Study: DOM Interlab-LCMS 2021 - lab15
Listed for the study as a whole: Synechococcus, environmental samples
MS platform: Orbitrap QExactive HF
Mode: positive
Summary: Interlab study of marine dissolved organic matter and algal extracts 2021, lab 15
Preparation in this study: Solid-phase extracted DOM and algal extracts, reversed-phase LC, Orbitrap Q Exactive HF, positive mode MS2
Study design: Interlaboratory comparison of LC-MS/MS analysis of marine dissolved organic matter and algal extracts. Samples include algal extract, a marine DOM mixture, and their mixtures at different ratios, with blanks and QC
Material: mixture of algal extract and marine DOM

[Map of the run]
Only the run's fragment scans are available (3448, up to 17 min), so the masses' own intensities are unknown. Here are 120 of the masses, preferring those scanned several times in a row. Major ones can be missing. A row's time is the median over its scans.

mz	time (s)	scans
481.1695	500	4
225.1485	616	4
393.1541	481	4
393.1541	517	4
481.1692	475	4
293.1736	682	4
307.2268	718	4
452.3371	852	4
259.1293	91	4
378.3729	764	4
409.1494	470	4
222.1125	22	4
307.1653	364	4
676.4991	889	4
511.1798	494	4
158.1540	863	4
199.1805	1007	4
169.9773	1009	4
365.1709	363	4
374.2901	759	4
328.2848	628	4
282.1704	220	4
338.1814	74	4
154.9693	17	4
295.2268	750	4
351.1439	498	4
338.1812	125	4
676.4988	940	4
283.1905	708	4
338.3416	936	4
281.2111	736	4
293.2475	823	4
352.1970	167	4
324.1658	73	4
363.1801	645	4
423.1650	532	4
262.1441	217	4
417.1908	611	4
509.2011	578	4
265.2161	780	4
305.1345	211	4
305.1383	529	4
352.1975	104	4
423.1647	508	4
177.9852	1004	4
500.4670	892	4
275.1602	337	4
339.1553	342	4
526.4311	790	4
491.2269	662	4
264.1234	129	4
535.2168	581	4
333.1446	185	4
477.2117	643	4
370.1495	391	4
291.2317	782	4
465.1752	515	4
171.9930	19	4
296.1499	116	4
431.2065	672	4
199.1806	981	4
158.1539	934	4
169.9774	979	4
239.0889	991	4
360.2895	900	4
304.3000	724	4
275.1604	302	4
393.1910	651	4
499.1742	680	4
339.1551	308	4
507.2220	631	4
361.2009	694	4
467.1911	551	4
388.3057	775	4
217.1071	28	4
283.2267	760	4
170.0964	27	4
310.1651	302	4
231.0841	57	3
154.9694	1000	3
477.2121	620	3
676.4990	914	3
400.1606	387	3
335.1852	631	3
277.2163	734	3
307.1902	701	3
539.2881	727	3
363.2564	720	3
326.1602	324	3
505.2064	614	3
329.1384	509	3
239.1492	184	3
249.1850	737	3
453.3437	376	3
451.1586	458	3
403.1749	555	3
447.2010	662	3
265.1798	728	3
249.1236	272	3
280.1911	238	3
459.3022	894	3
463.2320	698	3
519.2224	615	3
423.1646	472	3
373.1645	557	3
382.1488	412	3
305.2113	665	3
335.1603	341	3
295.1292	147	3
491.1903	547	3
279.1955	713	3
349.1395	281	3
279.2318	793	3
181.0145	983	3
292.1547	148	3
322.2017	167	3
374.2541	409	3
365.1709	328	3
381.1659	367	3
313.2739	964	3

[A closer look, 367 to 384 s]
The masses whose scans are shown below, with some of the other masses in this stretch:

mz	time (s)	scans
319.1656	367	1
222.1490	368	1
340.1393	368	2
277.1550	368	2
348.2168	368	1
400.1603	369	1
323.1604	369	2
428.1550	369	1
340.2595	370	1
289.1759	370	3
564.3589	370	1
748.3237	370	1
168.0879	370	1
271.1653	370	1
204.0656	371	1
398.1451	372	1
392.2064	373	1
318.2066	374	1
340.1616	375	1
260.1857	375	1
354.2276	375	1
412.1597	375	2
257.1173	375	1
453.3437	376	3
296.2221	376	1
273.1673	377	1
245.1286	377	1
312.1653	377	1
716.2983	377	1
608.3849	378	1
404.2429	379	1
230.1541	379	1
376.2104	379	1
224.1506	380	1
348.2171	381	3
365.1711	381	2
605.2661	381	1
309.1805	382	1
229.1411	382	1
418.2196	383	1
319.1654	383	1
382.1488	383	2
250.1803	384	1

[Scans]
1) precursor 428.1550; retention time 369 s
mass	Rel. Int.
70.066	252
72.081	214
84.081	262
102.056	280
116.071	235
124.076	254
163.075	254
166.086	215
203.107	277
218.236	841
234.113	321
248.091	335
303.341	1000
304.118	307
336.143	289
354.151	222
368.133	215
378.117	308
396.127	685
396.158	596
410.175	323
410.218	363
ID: Mass differences fit C6H12O6 to 248.091. Fragments with one fitting formula: 124.076 C7H10NO+, 116.071 C5H10NO2+, 102.056 C4H8NO2+, 84.081 C5H10N+, 72.081 C4H10N+, 70.066 C4H8N+. Often a marker: 84.081 (lysine or pipecolate immonium), 70.066 (proline immonium); isomers are possible.

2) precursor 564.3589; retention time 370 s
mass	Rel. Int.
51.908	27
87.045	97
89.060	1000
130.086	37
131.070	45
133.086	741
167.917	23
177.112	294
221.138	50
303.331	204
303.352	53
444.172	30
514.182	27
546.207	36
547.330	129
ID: C24H50O13, [M+NH4]+: dodecaethylene glycol or an isomer (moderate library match). OCCOCCOCCOCCOCCOCCOCCOCCOCCOCCOCCOCCO.
Assigned peaks:
m/z 221.138 C10H21O5+
m/z 177.112 C8H17O4+
m/z 133.086 C6H13O3+
m/z 131.070 C6H11O3+
m/z 89.060 C4H9O2+
m/z 87.045 C4H7O2+

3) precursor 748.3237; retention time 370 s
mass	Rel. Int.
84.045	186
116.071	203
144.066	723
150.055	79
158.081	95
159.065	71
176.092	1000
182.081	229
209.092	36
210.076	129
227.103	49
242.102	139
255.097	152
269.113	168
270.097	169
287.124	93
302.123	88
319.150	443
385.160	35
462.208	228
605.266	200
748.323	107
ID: Fragments with one fitting formula: 158.081 C7H12NO3+, 144.066 C6H10NO3+, 116.071 C5H10NO2+, 84.045 C4H6NO+. Often a marker: 84.045 (glutamate or glutamine fragment); isomers are possible.

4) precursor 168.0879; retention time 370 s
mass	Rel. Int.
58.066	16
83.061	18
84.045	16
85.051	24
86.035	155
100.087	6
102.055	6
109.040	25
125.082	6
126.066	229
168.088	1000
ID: Likely formula C6H9N5O ([M+H]+, ion C6H10N5O+). (p = 0.97).
Structure candidates for C6H9N5O [M+H]+, most likely first:
n-cyclopropylammeline, Nc1nc(O)nc(NC2CC2)n1 (0.43)
6-amino-4-(prop-2-enylamino)-1H-1,3,5-triazin-2-one, C=CCNc1nc(N)[nH]c(=O)n1 (0.06)
none of these (0.51)
Assigned peaks:
m/z 168.088 C6H10N5O+ (precursor)
m/z 126.066 C5H8N3O+ (loss of CH2N2)
m/z 109.040 C5H5N2O+ (loss of CH5N3)
m/z 84.045 C4H6NO+ (loss of C2H4N4)
m/z 83.061 C4H7N2+ (loss of C2H3N3O)
m/z 58.066 C3H8N+

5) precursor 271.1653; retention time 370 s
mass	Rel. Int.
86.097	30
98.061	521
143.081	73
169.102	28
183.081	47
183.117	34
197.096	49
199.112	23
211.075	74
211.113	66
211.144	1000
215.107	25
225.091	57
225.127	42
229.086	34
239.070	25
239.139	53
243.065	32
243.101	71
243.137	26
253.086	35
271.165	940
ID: Composition C13H23N2O4+; not identified further. This ion alone may not settle the call. (p = 0.92).
Assigned peaks:
m/z 271.165 C13H23N2O4+ (precursor)
m/z 239.139 C12H19N2O3+ (loss of CH4O)
m/z 211.144 C11H19N2O2+ (loss of C2H4O2)
m/z 143.081 C6H11N2O2+
m/z 98.061 C5H8NO+

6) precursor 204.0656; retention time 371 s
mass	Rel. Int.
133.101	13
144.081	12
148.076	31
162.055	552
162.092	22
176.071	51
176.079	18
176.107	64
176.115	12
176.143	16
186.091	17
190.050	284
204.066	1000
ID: Likely formula C11H9NO3 ([M+H]+, ion C11H10NO3+). (p = 0.92).
Assigned peaks:
m/z 204.066 C11H10NO3+ (precursor)
m/z 190.050 C10H8NO3+ (loss of CH2)
m/z 176.071 C10H10NO2+ (loss of CO)
m/z 162.055 C9H8NO2+ (loss of C2H2O)
m/z 148.076 C9H10NO+ (loss of C2O2)

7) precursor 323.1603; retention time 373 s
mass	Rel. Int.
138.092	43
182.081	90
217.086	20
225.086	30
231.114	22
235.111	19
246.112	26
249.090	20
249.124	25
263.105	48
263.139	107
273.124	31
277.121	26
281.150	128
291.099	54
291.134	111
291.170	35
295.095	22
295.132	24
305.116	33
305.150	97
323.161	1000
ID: Likely formula C16H22N2O5 ([M+H]+, ion C16H23N2O5+). A better scan would help confirm this. (p = 0.79).
Structure candidates for C16H22N2O5 [M+H]+, most likely first:
CCOC(=O)Cc1cc(NC(C)=O)c(CC(=O)OCC)cc1N (0.09)
CCOC(=O)c1ccc(N2CCOCC2)c(NC(=O)COC)c1 (in silico) (0.08)
CCN1C(=O)COCC1C(O)c1ccc(NC(=O)COC)cc1 (0.04)
none of these (0.79)
Assigned peaks:
m/z 323.161 C16H23N2O5+ (precursor)
m/z 305.150 C16H21N2O4+ (loss of H2O)
m/z 291.134 C15H19N2O4+ (loss of CH4O)
m/z 281.150 C14H21N2O4+ (loss of C2H2O)
m/z 273.124 C15H17N2O3+
m/z 263.139 C14H19N2O3+ (loss of C2H4O2)
m/z 249.124 C13H17N2O3+ (loss of C3H6O2)
m/z 246.112 C14H16NO3+ (loss of C2H7NO2)
m/z 231.114 C13H15N2O2+ (loss of C3H8O3)
m/z 217.086 C13H13O3+
m/z 182.081 C9H12NO3+
m/z 138.092 C8H12NO+

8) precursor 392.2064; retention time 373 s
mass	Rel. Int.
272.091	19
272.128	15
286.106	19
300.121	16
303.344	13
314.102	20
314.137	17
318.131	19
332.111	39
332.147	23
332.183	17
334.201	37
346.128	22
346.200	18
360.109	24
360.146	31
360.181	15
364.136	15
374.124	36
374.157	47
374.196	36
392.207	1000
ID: Mass differences fit H2O to 374.196, CH4O to 360.181, CH2O2 to 346.200.

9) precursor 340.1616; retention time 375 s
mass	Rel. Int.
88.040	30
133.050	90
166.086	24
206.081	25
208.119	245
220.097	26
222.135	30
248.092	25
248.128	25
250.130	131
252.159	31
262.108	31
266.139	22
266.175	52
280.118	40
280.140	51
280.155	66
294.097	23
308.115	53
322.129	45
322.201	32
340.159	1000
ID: Mass differences fit C5H8O4 to 208.119. Fragments with one fitting formula: 88.040 C3H6NO2+.

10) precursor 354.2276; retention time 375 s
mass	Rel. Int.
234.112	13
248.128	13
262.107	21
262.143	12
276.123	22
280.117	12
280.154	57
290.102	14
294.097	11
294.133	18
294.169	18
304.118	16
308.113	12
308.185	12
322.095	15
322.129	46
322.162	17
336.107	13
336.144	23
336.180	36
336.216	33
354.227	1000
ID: Ion formula probably C19H32NO5+. This spectrum alone may not be enough to confirm it.

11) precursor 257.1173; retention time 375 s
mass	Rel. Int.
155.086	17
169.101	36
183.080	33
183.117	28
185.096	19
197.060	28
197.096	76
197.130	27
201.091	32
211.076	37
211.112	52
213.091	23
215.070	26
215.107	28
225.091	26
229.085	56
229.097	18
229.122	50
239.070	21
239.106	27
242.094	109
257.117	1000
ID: Precursor ion composition C16H17O3+; no structure assigned.
Assigned peaks:
m/z 257.117 C16H17O3+ (precursor)
m/z 242.094 C15H14O3+•
m/z 239.106 C16H15O2+ (loss of H2O)
m/z 229.122 C15H17O2+ (loss of CO)
m/z 229.085 C14H13O3+ (loss of C2H4)
m/z 225.091 C15H13O2+ (loss of CH4O)
m/z 215.107 C14H15O2+ (loss of C2H2O)
m/z 215.070 C13H11O3+ (loss of C3H6)
m/z 213.091 C14H13O2+ (loss of C2H4O)
m/z 211.112 C15H15O+ (loss of CH2O2)
m/z 211.076 C14H11O2+ (loss of C2H6O)
m/z 201.091 C13H13O2+ (loss of C3H4O)
m/z 197.096 C14H13O+ (loss of C2H4O2)
m/z 197.060 C13H9O2+ (loss of C3H8O)
m/z 185.096 C13H13O+ (loss of C3H4O2)
m/z 183.117 C14H15+ (loss of C2H2O3)
m/z 183.080 C13H11O+ (loss of C3H6O2)
m/z 169.101 C13H13+ (loss of C3H4O3)
m/z 155.086 C12H11+

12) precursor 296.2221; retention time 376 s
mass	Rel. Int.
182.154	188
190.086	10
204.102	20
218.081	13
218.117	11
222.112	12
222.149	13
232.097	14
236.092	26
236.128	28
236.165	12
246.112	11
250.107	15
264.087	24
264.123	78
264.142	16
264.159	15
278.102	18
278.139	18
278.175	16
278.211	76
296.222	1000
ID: Composition C17H30NO3+; not identified further. (p = 0.99).
Assigned peaks:
m/z 296.222 C17H30NO3+ (precursor)
m/z 278.211 C17H28NO2+ (loss of H2O)
m/z 236.165 C14H22NO2+ (loss of C3H8O)
m/z 222.149 C13H20NO2+ (loss of C4H10O)
m/z 182.154 C11H20NO+

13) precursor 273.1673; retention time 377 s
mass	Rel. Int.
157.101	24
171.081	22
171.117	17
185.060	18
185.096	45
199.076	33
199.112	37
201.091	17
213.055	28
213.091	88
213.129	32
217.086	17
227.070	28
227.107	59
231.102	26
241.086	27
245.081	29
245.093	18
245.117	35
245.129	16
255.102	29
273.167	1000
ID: Fragments with one fitting formula: 171.117 C13H15+, 157.101 C12H13+.

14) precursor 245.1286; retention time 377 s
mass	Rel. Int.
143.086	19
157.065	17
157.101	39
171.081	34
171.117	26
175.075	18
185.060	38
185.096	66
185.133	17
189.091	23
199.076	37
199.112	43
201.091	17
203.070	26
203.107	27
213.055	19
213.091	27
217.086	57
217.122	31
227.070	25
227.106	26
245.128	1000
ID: Composition C14H17N2O2+; not identified further. (p = 0.99).
Assigned peaks:
m/z 245.128 C14H17N2O2+ (precursor)
m/z 203.107 C13H15O2+ (loss of CH2N2)
m/z 201.091 C13H13O2+ (loss of CH4N2)
m/z 199.076 C13H11O2+ (loss of CH6N2)
m/z 189.091 C12H13O2+ (loss of C2H4N2)
m/z 185.096 C13H13O+ (loss of CH4N2O)
m/z 185.060 C12H9O2+ (loss of C2H8N2)
m/z 175.075 C11H11O2+ (loss of C3H6N2)
m/z 171.117 C13H15+ (loss of CH2N2O2)
m/z 171.081 C12H11O+ (loss of C2H6N2O)
m/z 157.101 C12H13+ (loss of C2H4N2O2)
m/z 157.065 C11H9O+ (loss of C3H8N2O)
m/z 143.086 C11H11+

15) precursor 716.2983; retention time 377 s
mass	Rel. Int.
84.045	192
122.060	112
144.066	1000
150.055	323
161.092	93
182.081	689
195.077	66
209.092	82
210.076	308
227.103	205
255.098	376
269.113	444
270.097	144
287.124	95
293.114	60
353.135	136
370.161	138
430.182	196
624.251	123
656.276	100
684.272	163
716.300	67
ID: Ion formula probably C30H46N5O15+. (p = 0.54).
Assigned peaks:
m/z 716.300 C30H46N5O15+ (precursor)
m/z 684.272 C29H42N5O14+ (loss of CH4O)
m/z 656.276 C28H42N5O13+ (loss of C2H4O2)
m/z 624.251 C27H38N5O12+ (loss of C3H8O3)
m/z 430.182 C18H28N3O9+
m/z 293.114 C14H17N2O5+
m/z 287.124 C12H19N2O6+
m/z 269.113 C12H17N2O5+
m/z 255.098 C11H15N2O5+
m/z 227.103 C10H15N2O4+
m/z 210.076 C10H12NO4+
m/z 209.092 C10H13N2O3+
m/z 195.077 C9H11N2O3+
m/z 182.081 C9H12NO3+
m/z 161.092 C6H13N2O3+
m/z 150.055 C8H8NO2+
m/z 144.066 C6H10NO3+
m/z 122.060 C7H8NO+
m/z 84.045 C4H6NO+

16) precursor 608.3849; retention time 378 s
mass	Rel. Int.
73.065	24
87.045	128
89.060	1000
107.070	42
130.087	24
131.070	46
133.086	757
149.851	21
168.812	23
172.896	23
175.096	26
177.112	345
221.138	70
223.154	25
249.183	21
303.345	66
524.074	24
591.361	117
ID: Level 3: C26H54O14 | [M+NH4]+ | HO-PEG13-OH or isomer | OCCOCCOCCOCCOCCOCCOCCOCCOCCOCCOCCOCCOCCO.
Assigned peaks:
m/z 223.154 C10H23O5+
m/z 221.138 C10H21O5+
m/z 177.112 C8H17O4+
m/z 133.086 C6H13O3+
m/z 89.060 C4H9O2+
m/z 87.045 C4H7O2+
m/z 73.065 C4H9O+

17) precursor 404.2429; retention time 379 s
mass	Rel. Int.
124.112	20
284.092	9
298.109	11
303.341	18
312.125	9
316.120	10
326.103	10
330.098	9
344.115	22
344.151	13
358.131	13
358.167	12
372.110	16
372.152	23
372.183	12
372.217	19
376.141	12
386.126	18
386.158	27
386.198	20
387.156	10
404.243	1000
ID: Mass differences fit CH4O to 372.217. Fragments with one fitting formula: 124.112 C8H14N+.

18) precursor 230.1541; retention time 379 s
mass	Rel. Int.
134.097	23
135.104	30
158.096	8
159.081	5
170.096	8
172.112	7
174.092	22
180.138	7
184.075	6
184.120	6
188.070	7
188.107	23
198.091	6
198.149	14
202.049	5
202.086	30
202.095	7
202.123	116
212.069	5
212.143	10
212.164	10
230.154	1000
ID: Composition C15H20NO+; not identified further. (p = 0.92).
Assigned peaks:
m/z 230.154 C15H20NO+ (precursor)
m/z 212.143 C15H18N+ (loss of H2O)
m/z 202.123 C13H16NO+ (loss of C2H4)
m/z 188.107 C12H14NO+ (loss of C3H6)
m/z 180.138 C11H18NO+ (loss of C4H2)
m/z 174.092 C11H12NO+ (loss of C4H8)
m/z 172.112 C12H14N+ (loss of C3H6O)
m/z 170.096 C12H12N+ (loss of C3H8O)
m/z 159.081 C11H11O+ (loss of C4H9N)
m/z 158.096 C11H12N+ (loss of C4H8O)
m/z 135.104 C9H13N+•
m/z 134.097 C9H12N+ (loss of C6H8O)

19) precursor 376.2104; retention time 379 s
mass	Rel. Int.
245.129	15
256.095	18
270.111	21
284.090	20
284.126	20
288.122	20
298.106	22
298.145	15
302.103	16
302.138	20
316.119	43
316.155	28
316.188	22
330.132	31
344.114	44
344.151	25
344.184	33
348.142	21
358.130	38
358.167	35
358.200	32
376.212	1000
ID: Mass differences fit H2O to 358.200, CH4O to 344.184.

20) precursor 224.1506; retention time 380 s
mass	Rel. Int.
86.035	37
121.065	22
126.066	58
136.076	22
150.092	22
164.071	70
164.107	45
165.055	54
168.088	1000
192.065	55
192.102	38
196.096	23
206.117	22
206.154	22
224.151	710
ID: Ion formula probably C10H18N5O+. (p = 0.71).
Structure candidates for C10H17N5O [M+H]+, most likely first:
CC(C)(C)Nc1nc(NC2CC2)nc(=O)[nH]1 (0.27)
C=CCOc1nc(N)nc(NC(C)(C)C)n1 (in silico) (0.04)
none of these (0.69)
Assigned peaks:
m/z 224.151 C10H18N5O+ (precursor)
m/z 168.088 C6H10N5O+ (loss of C4H8)
m/z 126.066 C5H8N3O+ (loss of C5H10N2)

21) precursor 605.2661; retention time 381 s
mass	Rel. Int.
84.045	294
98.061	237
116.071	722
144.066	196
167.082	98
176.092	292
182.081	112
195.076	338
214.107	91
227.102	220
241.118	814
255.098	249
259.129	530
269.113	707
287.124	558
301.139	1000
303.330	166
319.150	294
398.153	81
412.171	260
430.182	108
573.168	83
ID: Ion formula probably C25H41N4O13+. (p = 0.74).
Structure candidates for C25H40N4O13 [M+H]+, most likely first:
COC(=O)C1OCC(OC)C1NC(=O)C1OCC(OC)C1NC(=O)C1OCC(OC)C1NC(=O)C1OCC(OC)C1N (0.29)
none of these (0.71)
Assigned peaks:
m/z 430.182 C18H28N3O9+
m/z 412.171 C18H26N3O8+
m/z 301.139 C13H21N2O6+
m/z 287.124 C12H19N2O6+
m/z 269.113 C12H17N2O5+
m/z 259.129 C11H19N2O5+
m/z 255.098 C11H15N2O5+
m/z 241.118 C11H17N2O4+
m/z 227.102 C10H15N2O4+
m/z 214.107 C10H16NO4+
m/z 195.076 C9H11N2O3+
m/z 182.081 C9H12NO3+
m/z 176.092 C7H14NO4+
m/z 167.082 C8H11N2O2+
m/z 144.066 C6H10NO3+
m/z 116.071 C5H10NO2+
m/z 98.061 C5H8NO+
m/z 84.045 C4H6NO+

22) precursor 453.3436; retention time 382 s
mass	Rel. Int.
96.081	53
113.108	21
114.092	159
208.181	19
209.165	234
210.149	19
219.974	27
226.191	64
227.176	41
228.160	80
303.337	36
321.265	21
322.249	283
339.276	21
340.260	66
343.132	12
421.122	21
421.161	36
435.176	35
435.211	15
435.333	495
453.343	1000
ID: Composition C24H45N4O4+; not identified further. (p = 0.99).
Assigned peaks:
m/z 453.343 C24H45N4O4+ (precursor)
m/z 435.333 C24H43N4O3+ (loss of H2O)
m/z 340.260 C18H34N3O3+
m/z 339.276 C18H35N4O2+
m/z 322.249 C18H32N3O2+
m/z 321.265 C18H33N4O+
m/z 228.160 C12H22NO3+
m/z 227.176 C12H23N2O2+
m/z 226.191 C12H24N3O+
m/z 209.165 C12H21N2O+
m/z 114.092 C6H12NO+
m/z 113.108 C6H13N2+
m/z 96.081 C6H10N+

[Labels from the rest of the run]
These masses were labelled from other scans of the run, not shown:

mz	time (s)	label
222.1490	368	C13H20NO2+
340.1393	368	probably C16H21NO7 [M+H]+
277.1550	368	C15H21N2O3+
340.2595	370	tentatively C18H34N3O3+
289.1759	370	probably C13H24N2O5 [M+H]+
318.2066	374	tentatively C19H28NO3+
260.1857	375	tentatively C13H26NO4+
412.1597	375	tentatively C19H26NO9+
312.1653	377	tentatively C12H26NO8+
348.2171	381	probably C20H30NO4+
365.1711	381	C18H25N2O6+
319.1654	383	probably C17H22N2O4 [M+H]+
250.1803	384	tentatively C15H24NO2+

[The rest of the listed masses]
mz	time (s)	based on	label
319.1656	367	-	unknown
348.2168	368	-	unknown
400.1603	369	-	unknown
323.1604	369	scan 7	probably C16H22N2O5 [M+H]+
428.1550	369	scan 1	unknown
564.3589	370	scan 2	tentatively dodecaethylene glycol or an isomer, C24H50O13 [M+NH4]+, usually a lab contaminant
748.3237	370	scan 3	unknown
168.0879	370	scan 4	probably C6H9N5O [M+H]+
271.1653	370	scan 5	probably C13H23N2O4+
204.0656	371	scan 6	probably C11H9NO3 [M+H]+
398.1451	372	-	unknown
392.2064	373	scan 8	unknown
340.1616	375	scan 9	unknown
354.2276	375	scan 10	tentatively C19H32NO5+
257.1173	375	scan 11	C16H17O3+
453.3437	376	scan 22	C24H45N4O4+
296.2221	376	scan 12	C17H30NO3+
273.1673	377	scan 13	unknown
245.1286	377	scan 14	C14H17N2O2+
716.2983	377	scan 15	tentatively C30H46N5O15+
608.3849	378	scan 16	tentatively HO-PEG13-OH or an isomer, C26H54O14 [M+NH4]+, usually a lab contaminant
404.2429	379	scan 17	unknown
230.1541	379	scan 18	C15H20NO+
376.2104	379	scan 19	unknown
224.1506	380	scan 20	tentatively C10H18N5O+
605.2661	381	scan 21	tentatively C25H41N4O13+
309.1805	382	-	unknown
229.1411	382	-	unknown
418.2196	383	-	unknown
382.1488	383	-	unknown